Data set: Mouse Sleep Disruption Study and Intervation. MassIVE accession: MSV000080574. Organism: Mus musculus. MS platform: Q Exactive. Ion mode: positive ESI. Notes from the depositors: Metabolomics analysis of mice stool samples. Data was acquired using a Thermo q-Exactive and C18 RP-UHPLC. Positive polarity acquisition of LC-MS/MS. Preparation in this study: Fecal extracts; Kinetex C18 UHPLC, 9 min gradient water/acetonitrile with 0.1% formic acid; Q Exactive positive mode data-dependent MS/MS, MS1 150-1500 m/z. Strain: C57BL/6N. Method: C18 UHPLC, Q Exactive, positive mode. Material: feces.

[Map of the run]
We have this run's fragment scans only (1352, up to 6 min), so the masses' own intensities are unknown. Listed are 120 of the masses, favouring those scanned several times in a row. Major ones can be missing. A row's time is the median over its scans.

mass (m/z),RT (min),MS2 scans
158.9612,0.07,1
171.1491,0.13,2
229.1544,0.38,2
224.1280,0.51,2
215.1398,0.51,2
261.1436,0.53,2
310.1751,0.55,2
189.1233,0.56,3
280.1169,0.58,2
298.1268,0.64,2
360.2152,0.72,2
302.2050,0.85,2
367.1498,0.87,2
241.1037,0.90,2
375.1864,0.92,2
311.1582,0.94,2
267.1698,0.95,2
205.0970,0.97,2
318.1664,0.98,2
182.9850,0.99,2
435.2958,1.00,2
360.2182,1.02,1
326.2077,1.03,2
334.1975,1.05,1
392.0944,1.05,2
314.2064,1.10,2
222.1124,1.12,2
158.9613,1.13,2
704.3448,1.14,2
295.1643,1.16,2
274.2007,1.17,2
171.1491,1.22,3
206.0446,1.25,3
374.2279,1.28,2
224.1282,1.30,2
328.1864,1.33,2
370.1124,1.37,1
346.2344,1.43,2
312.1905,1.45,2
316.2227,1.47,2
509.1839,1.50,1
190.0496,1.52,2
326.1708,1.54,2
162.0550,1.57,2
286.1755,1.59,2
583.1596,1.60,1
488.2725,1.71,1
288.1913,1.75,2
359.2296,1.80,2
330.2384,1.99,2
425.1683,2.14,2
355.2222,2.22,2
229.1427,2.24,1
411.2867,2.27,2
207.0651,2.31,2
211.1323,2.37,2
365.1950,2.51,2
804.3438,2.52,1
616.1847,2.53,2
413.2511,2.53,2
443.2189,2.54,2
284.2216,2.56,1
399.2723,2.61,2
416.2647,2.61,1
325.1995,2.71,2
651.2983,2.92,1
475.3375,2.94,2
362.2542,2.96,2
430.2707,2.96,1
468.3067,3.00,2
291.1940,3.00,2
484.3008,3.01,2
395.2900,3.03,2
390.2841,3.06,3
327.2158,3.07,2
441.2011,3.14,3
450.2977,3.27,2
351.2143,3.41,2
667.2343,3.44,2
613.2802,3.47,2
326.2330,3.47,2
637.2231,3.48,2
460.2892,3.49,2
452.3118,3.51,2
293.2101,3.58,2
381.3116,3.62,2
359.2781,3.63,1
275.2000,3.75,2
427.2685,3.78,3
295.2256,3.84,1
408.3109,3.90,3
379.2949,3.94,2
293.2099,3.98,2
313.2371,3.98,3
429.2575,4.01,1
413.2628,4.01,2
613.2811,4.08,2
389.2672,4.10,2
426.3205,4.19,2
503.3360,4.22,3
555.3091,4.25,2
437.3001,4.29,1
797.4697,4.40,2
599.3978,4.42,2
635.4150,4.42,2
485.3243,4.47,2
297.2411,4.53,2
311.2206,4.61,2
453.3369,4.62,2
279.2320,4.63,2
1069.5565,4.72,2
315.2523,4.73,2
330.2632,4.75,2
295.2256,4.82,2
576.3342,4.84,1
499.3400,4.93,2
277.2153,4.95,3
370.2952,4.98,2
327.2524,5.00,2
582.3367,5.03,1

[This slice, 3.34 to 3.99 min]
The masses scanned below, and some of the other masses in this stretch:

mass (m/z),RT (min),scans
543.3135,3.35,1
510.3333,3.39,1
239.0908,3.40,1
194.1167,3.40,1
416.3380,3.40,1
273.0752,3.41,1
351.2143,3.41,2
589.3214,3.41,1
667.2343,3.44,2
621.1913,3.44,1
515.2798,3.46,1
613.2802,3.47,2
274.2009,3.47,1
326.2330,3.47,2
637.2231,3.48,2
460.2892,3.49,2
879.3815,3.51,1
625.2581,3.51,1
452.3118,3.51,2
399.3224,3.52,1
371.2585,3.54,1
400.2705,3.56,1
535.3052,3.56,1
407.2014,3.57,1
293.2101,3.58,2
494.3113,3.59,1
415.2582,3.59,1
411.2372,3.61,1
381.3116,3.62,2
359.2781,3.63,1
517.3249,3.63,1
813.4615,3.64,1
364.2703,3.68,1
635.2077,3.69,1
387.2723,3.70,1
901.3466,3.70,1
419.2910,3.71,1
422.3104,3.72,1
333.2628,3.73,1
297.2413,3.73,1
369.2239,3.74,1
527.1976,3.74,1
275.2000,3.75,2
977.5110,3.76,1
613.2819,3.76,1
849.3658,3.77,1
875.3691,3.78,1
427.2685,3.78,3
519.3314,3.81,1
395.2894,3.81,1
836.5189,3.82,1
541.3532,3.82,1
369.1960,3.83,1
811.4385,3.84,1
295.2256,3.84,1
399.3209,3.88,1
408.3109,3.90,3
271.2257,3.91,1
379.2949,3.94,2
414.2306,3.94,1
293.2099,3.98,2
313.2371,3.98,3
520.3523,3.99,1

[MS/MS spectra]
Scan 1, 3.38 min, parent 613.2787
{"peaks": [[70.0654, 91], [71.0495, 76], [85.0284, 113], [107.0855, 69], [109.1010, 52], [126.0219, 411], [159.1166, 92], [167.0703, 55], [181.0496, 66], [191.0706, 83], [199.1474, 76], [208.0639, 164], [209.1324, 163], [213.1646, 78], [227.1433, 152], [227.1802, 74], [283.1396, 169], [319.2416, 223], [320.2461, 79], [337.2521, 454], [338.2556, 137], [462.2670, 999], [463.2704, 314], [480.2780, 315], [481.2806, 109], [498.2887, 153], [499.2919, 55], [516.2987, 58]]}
[M+NH4]+ of C26H45NO10S2; a weak lead is 3-Sulfocholyltaurine, CC(CCC(=O)NCCS(=O)(=O)O)C1CCC2C3C(O)CC4CC(OS(=O)(=O)O)CCC4(C)C3CC(O)C12C or something close to it. Estimated probability 0.52.
Annotated peaks: 70.0654 C4H8N+; 71.0495 C4H7O+; 85.0284 C4H5O2+; 107.0855 C8H11+; 109.1010 C8H13+; 126.0219 C2H8NO3S+; 159.1166 C12H15+; 167.0703 C9H11O3+; 181.0496 C9H9O4+; 191.0706 C11H11O3+; 199.1474 C15H19+; 208.0639 C7H14NO4S+; 213.1646 C16H21+; 227.1433 C16H19O+; 227.1802 C17H23+; 462.2670 C22H40NO9+; 498.2887 C23H48NO6S2+; 516.2987 C26H46NO7S+ (loss of H3NO3S)
Candidates for C26H45NO10S2 [M+NH4]+, with the chance of each: 3-Sulfocholyltaurine, CC(CCC(=O)NCCS(=O)(=O)O)C1CCC2C3C(O)CC4CC(OS(=O)(=O)O)CCC4(C)C3CC(O)C12C (0.23); CC(CCC(=O)NCCS(=O)(=O)O)C1CCC2C3C(OS(=O)(=O)O)CC4CC(O)CCC4(C)C3CC(O)C12C (0.14); CC(CCC(=O)NCCS(=O)(=O)O)C1CCC2C3C(O)CC4CC(O)CCC4(C)C3CC(OS(=O)(=O)O)C12C (in silico) (0.03); none of these (0.60)

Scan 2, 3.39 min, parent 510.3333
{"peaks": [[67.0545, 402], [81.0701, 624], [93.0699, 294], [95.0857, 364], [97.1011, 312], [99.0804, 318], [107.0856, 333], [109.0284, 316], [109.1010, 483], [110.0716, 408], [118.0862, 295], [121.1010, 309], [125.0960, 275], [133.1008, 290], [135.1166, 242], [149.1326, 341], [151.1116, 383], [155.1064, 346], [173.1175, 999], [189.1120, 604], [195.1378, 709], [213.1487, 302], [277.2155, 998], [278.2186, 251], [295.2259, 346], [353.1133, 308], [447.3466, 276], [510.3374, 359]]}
Candidate ion formulas, none certain: C28H49NO5P+ 0.18. Small ions: 173.1175 C9H17O3+, 149.1326 C11H17+, 135.1166 C10H15+, 133.1008 C10H13+, 121.1010 C9H13+, 118.0862 C5H12NO2+, 109.1010 C8H13+, 107.0856 C8H11+, 97.1011 C7H13+, 95.0857 C7H11+, 93.0699 C7H9+, 81.0701 C6H9+, 67.0545 C5H7+.

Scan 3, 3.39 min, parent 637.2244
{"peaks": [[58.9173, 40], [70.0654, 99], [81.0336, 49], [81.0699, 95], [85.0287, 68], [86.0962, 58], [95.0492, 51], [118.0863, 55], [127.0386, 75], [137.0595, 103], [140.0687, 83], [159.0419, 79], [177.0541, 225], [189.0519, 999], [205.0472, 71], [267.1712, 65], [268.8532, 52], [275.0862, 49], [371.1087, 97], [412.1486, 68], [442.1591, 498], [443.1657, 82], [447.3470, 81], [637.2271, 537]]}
Tentative composition C32H38NaO12+. This scan alone may not settle the call. Estimated probability 0.70.
Annotated peaks: 81.0336 C5H5O+; 81.0699 C6H9+; 85.0287 C4H5O2+; 95.0492 C6H7O+; 127.0386 C6H7O3+; 137.0595 C8H9O2+; 159.0419 C8H8NaO2+; 177.0541 C10H9O3+; 189.0519 C9H10NaO3+; 205.0472 C9H10NaO4+; 267.1712 C17H24NaO+; 371.1087 C18H20NaO7+; 442.1591 C22H27NaO8+•; 443.1657 C22H28NaO8+; 637.2271 C32H38NaO12+ (precursor)
Candidates for C32H38O12 [M+Na]+, with the chance of each: buddlenol C, COc1cc(C(O)C(CO)Oc2c(OC)cc(C3OCC4C(c5cc(OC)c(O)c(OC)c5)OCC34)cc2OC)ccc1O (0.08); COc1cc(C2OCC3C(c4cc(OC)c(OC(CO)C(O)c5cccc(O)c5OC)c(OC)c4)OCC23)cc(OC)c1O (0.05); COc1ccc(C(O)C(CO)Oc2c(OC)cc(C3OCC4C(c5cc(OC)c(O)c(OC)c5)OCC34)cc2OC)cc1O (0.04); COc1cc(C(O)C(OC)Oc2c(OC)cc(C3OCC4C(c5cc(OC)c(O)c(OC)c5)OCC34)cc2OC)ccc1O (0.04); none of these (0.79)

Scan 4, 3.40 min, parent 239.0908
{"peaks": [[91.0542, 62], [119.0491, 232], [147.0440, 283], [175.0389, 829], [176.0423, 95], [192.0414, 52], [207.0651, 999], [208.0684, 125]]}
[M+H]+ of C12H14O5, probably Methyl sinapate, COC(=O)C=Cc1cc(OC)c(O)c(OC)c1. Estimated probability 0.76.
Annotated peaks: 91.0542 C7H7+ benzyl/tropylium; 119.0491 C8H7O+; 147.0440 C9H7O2+ coumaroyl acylium; 175.0389 C10H7O3+; 207.0651 C11H11O4+ (loss of CH4O)
Candidates for C12H14O5 [M+H]+, with the chance of each: Methyl sinapate, COC(=O)C=Cc1cc(OC)c(O)c(OC)c1 (0.76); methyl 5-hydroxy-4-methoxy-2-(1-methoxyethenyl)benzoate, C=C(OC)c1cc(OC)c(O)cc1C(=O)OC (0.07); none of these (0.17)

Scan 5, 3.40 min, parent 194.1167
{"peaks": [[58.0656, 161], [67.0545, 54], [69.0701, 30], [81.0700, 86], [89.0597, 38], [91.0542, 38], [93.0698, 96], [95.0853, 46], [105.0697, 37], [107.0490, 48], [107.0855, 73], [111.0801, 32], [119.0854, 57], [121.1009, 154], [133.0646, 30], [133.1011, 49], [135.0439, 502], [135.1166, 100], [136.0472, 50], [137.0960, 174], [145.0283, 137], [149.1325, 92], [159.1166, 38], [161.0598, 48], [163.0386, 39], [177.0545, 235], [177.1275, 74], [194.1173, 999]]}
Tentative composition C11H16NO2+. Estimated probability 0.79.
Annotated peaks: 58.0656 C3H8N+; 67.0545 C5H7+; 69.0701 C5H9+; 81.0700 C6H9+; 91.0542 C7H7+; 93.0698 C7H9+; 95.0853 C7H11+ (loss of C4H5NO2); 105.0697 C8H9+ (loss of C3H7NO2); 107.0490 C7H7O+ (loss of C4H9NO); 107.0855 C8H11+ (loss of C3H5NO2); 111.0801 C7H11O+ (loss of C4H5NO); 119.0854 C9H11+ (loss of C2H5NO2); 121.1009 C9H13+ (loss of C2H3NO2); 133.0646 C9H9O+ (loss of C2H7NO); 133.1011 C10H13+ (loss of CH3NO2); 135.0439 C8H7O2+ (loss of C3H9N); 135.1166 C10H15+ (loss of CHNO2); 137.0960 C9H13O+ (loss of C2H3NO); 194.1173 C11H16NO2+ (precursor)
Candidates for C11H16NO2 [M]+, with the chance of each: (4-carboxyphenyl)methyl-trimethylazanium, C[N+](C)(C)Cc1ccc(C(=O)O)cc1 (0.16); none of these (0.84)

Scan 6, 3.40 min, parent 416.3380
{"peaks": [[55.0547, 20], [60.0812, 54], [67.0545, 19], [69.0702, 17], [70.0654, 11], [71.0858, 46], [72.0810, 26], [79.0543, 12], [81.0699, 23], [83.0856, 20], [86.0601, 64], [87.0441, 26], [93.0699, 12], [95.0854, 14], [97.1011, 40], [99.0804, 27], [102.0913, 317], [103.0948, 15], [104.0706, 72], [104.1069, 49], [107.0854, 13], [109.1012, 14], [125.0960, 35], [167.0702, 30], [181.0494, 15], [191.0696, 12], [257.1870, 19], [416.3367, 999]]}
Tentative composition C23H46NO5+. This scan alone may not settle the call. Estimated probability 0.75.
Annotated peaks: 55.0547 C4H7+; 60.0812 C3H10N+; 67.0545 C5H7+; 69.0702 C5H9+; 71.0858 C5H11+; 72.0810 C4H10N+; 81.0699 C6H9+; 83.0856 C6H11+; 86.0601 C4H8NO+; 87.0441 C4H7O2+; 95.0854 C7H11+; 97.1011 C7H13+; 99.0804 C6H11O+; 102.0913 C5H12NO+; 104.0706 C4H10NO2+; 104.1069 C5H14NO+; 107.0854 C8H11+; 109.1012 C8H13+; 125.0960 C8H13O+; 167.0702 C9H11O3+; 416.3367 C23H46NO5+ (precursor)

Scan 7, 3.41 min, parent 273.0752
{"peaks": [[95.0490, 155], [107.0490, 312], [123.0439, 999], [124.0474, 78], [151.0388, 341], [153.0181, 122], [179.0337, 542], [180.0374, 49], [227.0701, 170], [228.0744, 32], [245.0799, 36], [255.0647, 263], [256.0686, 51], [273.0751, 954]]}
Tentatively BIDD:ER0071, O=C1c2c(O)cc(O)cc2OCC1c1ccc(O)cc1 (C15H12O5, [M+H]+). Estimated probability 0.53. Likely class: Isoflavonoids.
Annotated peaks: 95.0490 C6H7O+; 107.0490 C7H7O+; 123.0439 C7H7O2+; 151.0388 C8H7O3+; 153.0181 C7H5O4+; 179.0337 C9H7O4+ (loss of C6H6O); 227.0701 C14H11O3+ (loss of CH2O2); 255.0647 C15H11O4+ (loss of H2O); 273.0751 C15H13O5+ (precursor)
Candidates for C15H12O5 [M+H]+, with the chance of each: BIDD:ER0071, O=C1c2c(O)cc(O)cc2OCC1c1ccc(O)cc1 (0.53); 6-Hydroxydihydrodaidzein, O=C1c2cc(O)c(O)cc2OCC1c1ccc(O)cc1 (0.18); 8-Hydroxydihydrodaidzein, O=C1c2ccc(O)c(O)c2OCC1c1ccc(O)cc1 (0.05); 7,8-dihydroxy-3-(4-hydroxyphenyl)-3,4-dihydrochromen-2-one, O=C1Oc2c(ccc(O)c2O)CC1c1ccc(O)cc1 (0.04); none of these (0.20)

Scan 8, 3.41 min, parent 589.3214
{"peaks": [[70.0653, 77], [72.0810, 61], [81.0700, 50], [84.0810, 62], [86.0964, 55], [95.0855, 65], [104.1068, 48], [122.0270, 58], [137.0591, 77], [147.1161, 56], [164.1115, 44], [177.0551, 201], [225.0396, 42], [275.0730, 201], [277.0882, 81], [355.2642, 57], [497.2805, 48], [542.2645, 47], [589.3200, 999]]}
Small ions: 147.1161 C11H15+, 104.1068 C5H14NO+, 95.0855 C7H11+, 86.0964 C5H12N+, 84.0810 C5H10N+, 81.0700 C6H9+, 72.0810 C4H10N+, 70.0653 C4H8N+.

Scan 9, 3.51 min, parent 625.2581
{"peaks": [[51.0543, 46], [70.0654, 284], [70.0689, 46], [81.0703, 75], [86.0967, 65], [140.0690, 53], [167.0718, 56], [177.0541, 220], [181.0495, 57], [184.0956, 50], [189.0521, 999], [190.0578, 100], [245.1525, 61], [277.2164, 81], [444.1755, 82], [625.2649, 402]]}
Small ions: 86.0967 C5H12N+, 81.0703 C6H9+, 70.0654 C4H8N+.

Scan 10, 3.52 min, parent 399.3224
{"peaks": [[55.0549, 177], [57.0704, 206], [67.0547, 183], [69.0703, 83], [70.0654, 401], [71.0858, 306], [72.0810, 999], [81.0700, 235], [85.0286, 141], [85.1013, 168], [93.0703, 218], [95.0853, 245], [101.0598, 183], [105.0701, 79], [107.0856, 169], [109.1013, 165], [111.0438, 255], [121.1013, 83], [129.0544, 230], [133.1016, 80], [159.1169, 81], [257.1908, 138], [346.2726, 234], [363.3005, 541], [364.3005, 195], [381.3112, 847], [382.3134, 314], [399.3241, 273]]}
Ion C22H43N2O4+, likely [M+H]+ of C22H42N2O4; structure open. Estimated probability 0.90.
Annotated peaks: 55.0549 C4H7+; 57.0704 C4H9+; 67.0547 C5H7+; 69.0703 C5H9+; 70.0654 C4H8N+; 71.0858 C5H11+; 72.0810 C4H10N+; 81.0700 C6H9+; 85.0286 C4H5O2+; 85.1013 C6H13+; 93.0703 C7H9+; 95.0853 C7H11+; 101.0598 C5H9O2+; 105.0701 C8H9+; 107.0856 C8H11+; 109.1013 C8H13+; 111.0438 C6H7O2+; 121.1013 C9H13+; 129.0544 C6H9O3+; 133.1016 C10H13+; 159.1169 C12H15+; 346.2726 C22H36NO2+ (loss of 2 H2O + NH3); 363.3005 C22H39N2O2+ (loss of 2 H2O); 381.3112 C22H41N2O3+ (loss of H2O); 399.3241 C22H43N2O4+ (precursor)

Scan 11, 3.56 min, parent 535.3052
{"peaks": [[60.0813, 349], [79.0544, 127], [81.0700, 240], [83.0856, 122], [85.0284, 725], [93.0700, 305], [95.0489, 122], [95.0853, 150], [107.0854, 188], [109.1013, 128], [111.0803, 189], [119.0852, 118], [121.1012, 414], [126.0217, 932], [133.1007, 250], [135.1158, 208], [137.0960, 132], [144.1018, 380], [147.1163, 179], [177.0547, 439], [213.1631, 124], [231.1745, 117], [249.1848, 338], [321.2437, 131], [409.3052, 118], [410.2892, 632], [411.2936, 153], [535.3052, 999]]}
Ion C25H47N2O8S+, likely [M+H]+ of C25H46N2O8S; structure open. Estimated probability 0.82.
Annotated peaks: 60.0813 C3H10N+; 79.0544 C6H7+; 81.0700 C6H9+; 83.0856 C6H11+; 85.0284 C4H5O2+; 93.0700 C7H9+; 95.0489 C6H7O+; 95.0853 C7H11+; 107.0854 C8H11+; 109.1013 C8H13+; 111.0803 C7H11O+; 119.0852 C9H11+; 121.1012 C9H13+; 126.0217 C2H8NO3S+; 133.1007 C10H13+; 135.1158 C10H15+; 137.0960 C9H13O+; 144.1018 C7H14NO2+; 147.1163 C11H15+; 177.0547 C10H9O3+; 213.1631 C16H21+; 231.1745 C16H23O+; 249.1848 C16H25O2+; 409.3052 C23H41N2O4+; 410.2892 C23H40NO5+; 535.3052 C25H47N2O8S+ (precursor)
Candidates for C25H46N2O8S [M+H]+, with the chance of each: C[N+](C)(C)CC(CC(=O)[O-])OC(=O)CCCCCCCC=CCCCCCC(=O)NCCS(=O)(=O)O (in silico) (0.18); none of these (0.82)

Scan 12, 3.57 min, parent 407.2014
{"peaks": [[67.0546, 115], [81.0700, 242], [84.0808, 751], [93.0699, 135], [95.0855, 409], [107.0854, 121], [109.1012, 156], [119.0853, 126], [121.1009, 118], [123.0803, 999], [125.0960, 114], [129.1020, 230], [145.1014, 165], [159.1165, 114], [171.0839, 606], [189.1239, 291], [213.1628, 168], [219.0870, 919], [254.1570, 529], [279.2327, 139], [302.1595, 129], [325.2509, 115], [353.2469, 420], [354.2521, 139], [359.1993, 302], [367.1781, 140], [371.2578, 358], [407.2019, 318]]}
Ion C18H35N2O4S2+, likely [M+H]+ of C18H34N2O4S2; structure open. Estimated probability 0.76.
Annotated peaks: 67.0546 C5H7+; 81.0700 C6H9+; 84.0808 C5H10N+; 93.0699 C7H9+; 95.0855 C7H11+; 107.0854 C8H11+; 109.1012 C8H13+; 119.0853 C9H11+; 121.1009 C9H13+; 123.0803 C8H11O+; 125.0960 C8H13O+; 129.1020 C6H13N2O+; 145.1014 C11H13+; 159.1165 C12H15+; 171.0839 C9H15OS+; 189.1239 C8H17N2O3+; 213.1628 C16H21+; 219.0870 C10H19OS2+; 254.1570 C14H24NOS+; 302.1595 C15H28NOS2+; 359.1993 C17H31N2O4S+ (loss of CH4S); 407.2019 C18H35N2O4S2+ (precursor)

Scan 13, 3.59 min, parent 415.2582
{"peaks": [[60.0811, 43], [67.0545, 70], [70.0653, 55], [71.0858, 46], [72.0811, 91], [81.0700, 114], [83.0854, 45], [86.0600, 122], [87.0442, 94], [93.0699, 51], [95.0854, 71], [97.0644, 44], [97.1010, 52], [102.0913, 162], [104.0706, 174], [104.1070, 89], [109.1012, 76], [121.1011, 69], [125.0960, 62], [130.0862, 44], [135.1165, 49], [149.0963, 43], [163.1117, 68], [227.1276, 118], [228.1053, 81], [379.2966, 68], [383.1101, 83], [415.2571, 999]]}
Tentative composition C24H35N2O4+. This scan alone may not settle the call. Estimated probability 0.74.
Annotated peaks: 60.0811 C3H10N+; 67.0545 C5H7+; 70.0653 C4H8N+; 71.0858 C5H11+; 72.0811 C4H10N+; 81.0700 C6H9+; 83.0854 C6H11+; 86.0600 C4H8NO+; 87.0442 C4H7O2+; 93.0699 C7H9+; 95.0854 C7H11+; 97.0644 C6H9O+; 97.1010 C7H13+; 102.0913 C5H12NO+; 104.0706 C4H10NO2+; 104.1070 C5H14NO+; 109.1012 C8H13+; 121.1011 C9H13+; 125.0960 C8H13O+; 130.0862 C6H12NO2+; 135.1165 C10H15+; 149.0963 C10H13O+; 163.1117 C11H15O+; 227.1276 C12H19O4+; 415.2571 C24H35N2O4+ (precursor)

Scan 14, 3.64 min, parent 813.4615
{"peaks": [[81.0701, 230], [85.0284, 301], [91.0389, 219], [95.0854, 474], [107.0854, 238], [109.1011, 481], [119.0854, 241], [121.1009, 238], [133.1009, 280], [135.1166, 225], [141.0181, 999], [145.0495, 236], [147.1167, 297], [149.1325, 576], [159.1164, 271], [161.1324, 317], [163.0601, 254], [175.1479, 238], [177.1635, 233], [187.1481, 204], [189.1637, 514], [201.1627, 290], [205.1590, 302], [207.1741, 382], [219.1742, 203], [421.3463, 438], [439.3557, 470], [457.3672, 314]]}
[M+H]+ of C42H68O15; a weak lead is Kudzusaponin SA1, CC1(C)CC2C3=CCC4C5(C)CCC(OC6OC(C(=O)O)C(O)C(O)C6OC6OC(CO)C(O)C(O)C6O)C(C)(CO)C5CCC4(C)C3(C)CCC2(C)C(O)C1O or something close to it. Estimated probability 0.52.
Annotated peaks: 81.0701 C6H9+; 85.0284 C4H5O2+; 91.0389 C3H7O3+; 95.0854 C7H11+; 107.0854 C8H11+; 109.1011 C8H13+; 119.0854 C9H11+; 121.1009 C9H13+; 133.1009 C10H13+; 135.1166 C10H15+; 141.0181 C6H5O4+; 145.0495 C6H9O4+; 147.1167 C11H15+; 149.1325 C11H17+; 159.1164 C12H15+; 161.1324 C12H17+; 163.0601 C6H11O5+; 175.1479 C13H19+; 177.1635 C13H21+; 187.1481 C14H19+; 189.1637 C14H21+; 201.1627 C15H21+; 205.1590 C14H21O+; 207.1741 C14H23O+; 219.1742 C15H23O+; 421.3463 C30H45O+; 439.3557 C30H47O2+; 457.3672 C30H49O3+
Candidates for C42H68O15 [M+H]+, with the chance of each: Kudzusaponin SA1, CC1(C)CC2C3=CCC4C5(C)CCC(OC6OC(C(=O)O)C(O)C(O)C6OC6OC(CO)C(O)C(O)C6O)C(C)(CO)C5CCC4(C)C3(C)CCC2(C)C(O)C1O (0.11); none of these (0.89)

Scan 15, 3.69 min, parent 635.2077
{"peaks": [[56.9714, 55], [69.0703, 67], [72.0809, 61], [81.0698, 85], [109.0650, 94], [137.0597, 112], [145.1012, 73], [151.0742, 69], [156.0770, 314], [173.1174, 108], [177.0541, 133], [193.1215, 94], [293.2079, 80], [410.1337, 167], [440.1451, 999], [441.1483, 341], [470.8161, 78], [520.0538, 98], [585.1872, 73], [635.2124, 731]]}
Ion C32H36NaO12+, likely [M+Na]+ of C32H36O12; structure open. Estimated probability 0.90. Likely class: Furanoid lignans. This scan alone may not settle the call.
Annotated peaks: 69.0703 C5H9+; 81.0698 C6H9+; 109.0650 C7H9O+; 137.0597 C8H9O2+; 145.1012 C11H13+; 151.0742 C9H11O2+; 173.1174 C9H17O3+; 177.0541 C10H9O3+; 193.1215 C12H17O2+; 635.2124 C32H36NaO12+ (precursor)
Candidates for C32H36O12 [M+Na]+, with the chance of each: COc1cc(C(=O)C(CO)Oc2c(OC)cc(C3OCC4C(c5cc(OC)c(O)c(OC)c5)OCC34)cc2OC)ccc1O (in silico) (0.14); none of these (0.86)

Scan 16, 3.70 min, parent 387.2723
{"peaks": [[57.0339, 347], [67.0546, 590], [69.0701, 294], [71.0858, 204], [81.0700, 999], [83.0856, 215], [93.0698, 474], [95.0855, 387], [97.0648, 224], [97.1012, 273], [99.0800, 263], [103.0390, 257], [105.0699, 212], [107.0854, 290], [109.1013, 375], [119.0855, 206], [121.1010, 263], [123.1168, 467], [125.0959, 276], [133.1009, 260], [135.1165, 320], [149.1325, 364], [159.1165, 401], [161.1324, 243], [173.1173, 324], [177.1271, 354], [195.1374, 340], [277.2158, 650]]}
Ion C21H39O6+, likely [M+H]+ of C21H38O6; structure open. Estimated probability 0.72.
Annotated peaks: 57.0339 C3H5O+; 67.0546 C5H7+; 69.0701 C5H9+; 71.0858 C5H11+; 81.0700 C6H9+; 83.0856 C6H11+; 93.0698 C7H9+; 95.0855 C7H11+; 97.0648 C6H9O+; 97.1012 C7H13+; 99.0800 C6H11O+; 103.0390 C4H7O3+; 105.0699 C8H9+; 107.0854 C8H11+; 109.1013 C8H13+; 119.0855 C9H11+; 121.1010 C9H13+; 123.1168 C9H15+; 125.0959 C8H13O+; 133.1009 C10H13+; 135.1165 C10H15+; 149.1325 C11H17+; 159.1165 C12H15+; 161.1324 C12H17+; 173.1173 C9H17O3+; 177.1271 C12H17O+; 195.1374 C12H19O2+; 277.2158 C18H29O2+

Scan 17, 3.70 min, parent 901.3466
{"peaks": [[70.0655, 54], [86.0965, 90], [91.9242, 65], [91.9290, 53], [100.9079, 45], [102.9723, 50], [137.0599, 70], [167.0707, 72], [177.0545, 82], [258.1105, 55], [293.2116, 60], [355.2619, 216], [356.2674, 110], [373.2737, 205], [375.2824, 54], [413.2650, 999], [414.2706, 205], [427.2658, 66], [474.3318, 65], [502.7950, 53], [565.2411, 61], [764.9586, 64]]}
Small ions: 86.0965 C5H12N+, 70.0655 C4H8N+.

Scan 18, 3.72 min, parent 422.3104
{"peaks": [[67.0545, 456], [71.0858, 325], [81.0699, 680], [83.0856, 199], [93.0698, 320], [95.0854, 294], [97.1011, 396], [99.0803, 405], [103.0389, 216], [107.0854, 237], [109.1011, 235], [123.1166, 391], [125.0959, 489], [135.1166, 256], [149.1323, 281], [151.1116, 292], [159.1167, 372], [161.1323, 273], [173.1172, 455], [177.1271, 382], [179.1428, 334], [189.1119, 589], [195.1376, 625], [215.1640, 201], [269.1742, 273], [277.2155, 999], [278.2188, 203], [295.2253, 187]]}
Probably MG 18:1;O3, C21H40O7, as [M+NH4]+. Estimated probability 0.84.
Annotated peaks: 67.0545 C5H7+; 71.0858 C5H11+; 81.0699 C6H9+; 83.0856 C6H11+; 93.0698 C7H9+; 95.0854 C7H11+; 97.1011 C7H13+; 99.0803 C6H11O+; 103.0389 C4H7O3+; 107.0854 C8H11+; 109.1011 C8H13+; 123.1166 C9H15+; 125.0959 C8H13O+; 135.1166 C10H15+; 149.1323 C11H17+; 151.1116 C10H15O+; 159.1167 C12H15+; 161.1323 C12H17+; 173.1172 C9H17O3+; 177.1271 C12H17O+; 179.1428 C12H19O+; 189.1119 C9H17O4+; 195.1376 C12H19O2+; 215.1640 C12H23O3+; 277.2155 C18H29O2+; 295.2253 C18H31O3+

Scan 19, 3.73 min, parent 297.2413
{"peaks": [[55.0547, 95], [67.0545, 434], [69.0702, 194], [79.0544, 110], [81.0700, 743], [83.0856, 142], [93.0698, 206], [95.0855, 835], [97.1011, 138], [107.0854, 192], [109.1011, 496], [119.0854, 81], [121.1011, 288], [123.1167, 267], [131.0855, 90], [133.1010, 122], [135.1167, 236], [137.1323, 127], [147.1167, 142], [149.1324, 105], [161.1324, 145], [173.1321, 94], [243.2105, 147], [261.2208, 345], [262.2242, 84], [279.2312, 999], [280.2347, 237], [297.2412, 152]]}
Tentatively the lipid FA 18:1;O2 (C18H34O4, [M+H-H2O]+). Estimated probability 0.55.
Annotated peaks: 55.0547 C4H7+; 67.0545 C5H7+; 69.0702 C5H9+; 79.0544 C6H7+; 81.0700 C6H9+; 83.0856 C6H11+; 93.0698 C7H9+; 95.0855 C7H11+; 97.1011 C7H13+; 107.0854 C8H11+; 109.1011 C8H13+; 119.0854 C9H11+; 121.1011 C9H13+; 123.1167 C9H15+; 131.0855 C10H11+; 133.1010 C10H13+; 135.1167 C10H15+; 137.1323 C10H17+; 147.1167 C11H15+; 149.1324 C11H17+; 161.1324 C12H17+; 243.2105 C18H27+ (loss of 3 H2O); 261.2208 C18H29O+ (loss of 2 H2O); 279.2312 C18H31O2+ (loss of H2O); 297.2412 C18H33O3+ (precursor)

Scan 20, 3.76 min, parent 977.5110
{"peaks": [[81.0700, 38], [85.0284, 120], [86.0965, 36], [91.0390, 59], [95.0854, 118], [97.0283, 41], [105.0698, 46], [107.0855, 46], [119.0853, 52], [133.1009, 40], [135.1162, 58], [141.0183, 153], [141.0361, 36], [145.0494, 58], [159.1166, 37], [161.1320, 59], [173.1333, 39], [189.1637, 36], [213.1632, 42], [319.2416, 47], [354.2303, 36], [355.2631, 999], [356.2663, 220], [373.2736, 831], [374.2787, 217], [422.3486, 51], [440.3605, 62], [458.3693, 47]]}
Small ions: 161.1320 C12H17+, 135.1162 C10H15+, 119.0853 C9H11+, 95.0854 C7H11+, 91.0390 C3H7O3+, 85.0284 C4H5O2+.

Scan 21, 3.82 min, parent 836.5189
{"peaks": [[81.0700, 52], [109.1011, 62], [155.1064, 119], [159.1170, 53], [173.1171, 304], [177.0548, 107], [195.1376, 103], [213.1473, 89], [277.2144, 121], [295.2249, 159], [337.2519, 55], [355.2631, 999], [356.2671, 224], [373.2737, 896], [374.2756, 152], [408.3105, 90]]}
Small ions: 159.1170 C12H15+, 109.1011 C8H13+, 81.0700 C6H9+.

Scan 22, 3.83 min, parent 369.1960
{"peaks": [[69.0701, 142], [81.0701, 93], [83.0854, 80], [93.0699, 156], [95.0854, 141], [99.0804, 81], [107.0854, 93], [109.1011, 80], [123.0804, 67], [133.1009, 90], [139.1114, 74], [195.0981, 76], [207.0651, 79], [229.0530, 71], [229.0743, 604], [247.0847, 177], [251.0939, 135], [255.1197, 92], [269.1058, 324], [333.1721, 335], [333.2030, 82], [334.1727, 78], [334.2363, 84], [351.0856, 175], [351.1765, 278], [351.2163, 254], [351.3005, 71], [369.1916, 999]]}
Small ions: 133.1009 C10H13+, 109.1011 C8H13+, 107.0854 C8H11+, 95.0854 C7H11+, 93.0699 C7H9+, 83.0854 C6H11+, 81.0701 C6H9+, 69.0701 C5H9+.

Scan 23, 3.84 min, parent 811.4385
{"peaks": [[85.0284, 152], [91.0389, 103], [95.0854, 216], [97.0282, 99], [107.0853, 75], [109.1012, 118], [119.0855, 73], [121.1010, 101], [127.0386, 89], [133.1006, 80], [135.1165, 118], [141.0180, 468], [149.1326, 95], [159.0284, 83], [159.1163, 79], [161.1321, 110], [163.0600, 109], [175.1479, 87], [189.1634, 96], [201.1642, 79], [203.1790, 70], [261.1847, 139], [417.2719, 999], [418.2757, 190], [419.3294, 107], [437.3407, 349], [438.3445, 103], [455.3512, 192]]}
Small ions: 161.1321 C12H17+, 159.1163 C12H15+, 149.1326 C11H17+, 135.1165 C10H15+, 133.1006 C10H13+, 121.1010 C9H13+, 119.0855 C9H11+, 109.1012 C8H13+, 107.0853 C8H11+, 95.0854 C7H11+, 91.0389 C3H7O3+, 85.0284 C4H5O2+.

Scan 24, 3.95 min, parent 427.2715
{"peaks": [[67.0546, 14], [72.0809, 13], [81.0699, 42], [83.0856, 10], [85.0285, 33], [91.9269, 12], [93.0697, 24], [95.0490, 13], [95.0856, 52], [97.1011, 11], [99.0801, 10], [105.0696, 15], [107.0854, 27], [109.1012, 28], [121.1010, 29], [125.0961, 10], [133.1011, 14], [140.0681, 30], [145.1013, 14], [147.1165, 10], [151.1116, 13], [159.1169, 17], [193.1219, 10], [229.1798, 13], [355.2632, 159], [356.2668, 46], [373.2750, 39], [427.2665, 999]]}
This mass peaks at the same time as that of scan 18, and together they fit one molecule, C21H40O7, as [M+NH4]+ there and [M+Na]+ here. Without that clue: Small ions: 159.1169 C12H15+, 147.1165 C11H15+, 145.1013 C11H13+, 133.1011 C10H13+, 121.1010 C9H13+, 109.1012 C8H13+, 107.0854 C8H11+, 105.0696 C8H9+, 97.1011 C7H13+, 95.0856 C7H11+, 93.0697 C7H9+, 85.0285 C4H5O2+, 83.0856 C6H11+, 81.0699 C6H9+, 72.0809 C4H10N+, 67.0546 C5H7+.

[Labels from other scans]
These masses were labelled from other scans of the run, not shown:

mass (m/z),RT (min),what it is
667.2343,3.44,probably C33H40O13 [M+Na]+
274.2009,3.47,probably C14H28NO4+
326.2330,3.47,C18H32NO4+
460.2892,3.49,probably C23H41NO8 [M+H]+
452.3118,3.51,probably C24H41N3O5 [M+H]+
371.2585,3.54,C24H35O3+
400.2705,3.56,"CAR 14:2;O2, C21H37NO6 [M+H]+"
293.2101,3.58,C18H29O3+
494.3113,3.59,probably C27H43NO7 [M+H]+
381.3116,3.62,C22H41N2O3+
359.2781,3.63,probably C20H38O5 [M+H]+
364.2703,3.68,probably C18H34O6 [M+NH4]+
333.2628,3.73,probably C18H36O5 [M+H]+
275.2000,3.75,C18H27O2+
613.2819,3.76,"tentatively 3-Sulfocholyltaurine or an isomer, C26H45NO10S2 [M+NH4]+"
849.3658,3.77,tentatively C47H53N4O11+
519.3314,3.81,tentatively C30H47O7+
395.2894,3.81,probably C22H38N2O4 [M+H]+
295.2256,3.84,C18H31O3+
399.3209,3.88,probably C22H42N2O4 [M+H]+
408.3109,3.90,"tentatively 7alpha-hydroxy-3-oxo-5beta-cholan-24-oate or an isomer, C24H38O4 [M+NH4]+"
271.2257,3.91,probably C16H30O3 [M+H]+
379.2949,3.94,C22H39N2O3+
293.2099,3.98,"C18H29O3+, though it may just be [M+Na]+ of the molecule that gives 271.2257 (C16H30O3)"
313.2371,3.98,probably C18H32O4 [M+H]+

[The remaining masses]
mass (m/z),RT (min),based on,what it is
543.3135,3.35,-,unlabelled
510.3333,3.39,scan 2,unlabelled
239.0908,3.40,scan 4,"likely Methyl sinapate, C12H14O5 [M+H]+"
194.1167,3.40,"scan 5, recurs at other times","tentatively C11H16NO2+ (perhaps background, or a peak's tail)"
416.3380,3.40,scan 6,tentatively C23H46NO5+
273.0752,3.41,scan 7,"tentatively BIDD:ER0071, C15H12O5 [M+H]+"
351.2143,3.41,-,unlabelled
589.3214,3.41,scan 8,unlabelled
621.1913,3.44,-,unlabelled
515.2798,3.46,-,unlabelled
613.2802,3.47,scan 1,"tentatively 3-Sulfocholyltaurine or an isomer, C26H45NO10S2 [M+NH4]+"
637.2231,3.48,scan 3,tentatively C32H38NaO12+
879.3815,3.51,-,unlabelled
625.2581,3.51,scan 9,unlabelled
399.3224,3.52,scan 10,probably C22H42N2O4 [M+H]+
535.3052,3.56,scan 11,probably C25H46N2O8S [M+H]+
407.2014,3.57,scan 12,probably C18H34N2O4S2 [M+H]+
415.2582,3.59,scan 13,tentatively C24H35N2O4+
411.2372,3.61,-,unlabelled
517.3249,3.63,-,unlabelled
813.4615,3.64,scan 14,"tentatively Kudzusaponin SA1 or an isomer, C42H68O15 [M+H]+"
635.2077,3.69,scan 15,probably C32H36O12 [M+Na]+
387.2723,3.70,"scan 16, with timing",probably [M+H-H2O]+ of the molecule that gives 422.3104 (likely MG 18:1;O3)
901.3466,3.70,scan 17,unlabelled
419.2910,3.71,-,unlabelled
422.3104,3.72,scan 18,"likely MG 18:1;O3, C21H40O7 [M+NH4]+"
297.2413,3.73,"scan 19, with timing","tentatively FA 18:1;O2, C18H34O4 [M+H-H2O]+, though it may just be [M+H-2H2O]+ of the molecule that gives 333.2628 (C18H36O5)"
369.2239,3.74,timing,probably [M+Na]+ of the molecule that gives 364.2703 (C18H34O6)
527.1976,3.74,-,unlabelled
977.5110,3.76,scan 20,unlabelled
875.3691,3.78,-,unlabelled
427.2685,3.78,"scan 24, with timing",probably [M+Na]+ of the molecule that gives 422.3104 (likely MG 18:1;O3)
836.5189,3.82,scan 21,unlabelled
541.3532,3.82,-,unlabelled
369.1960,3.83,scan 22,unlabelled
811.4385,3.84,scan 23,unlabelled
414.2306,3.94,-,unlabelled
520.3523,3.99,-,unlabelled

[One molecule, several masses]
- At 3.68 min, 2 masses probably come from one molecule, C18H34O6: 364.2703 [M+NH4]+ and 369.2239 [M+Na]+.
- At 3.72 min, 3 masses probably come from one molecule, likely MG 18:1;O3 (C21H40O7): 422.3104 [M+NH4]+, 427.2685 [M+Na]+ and 387.2723 [M+H-H2O]+.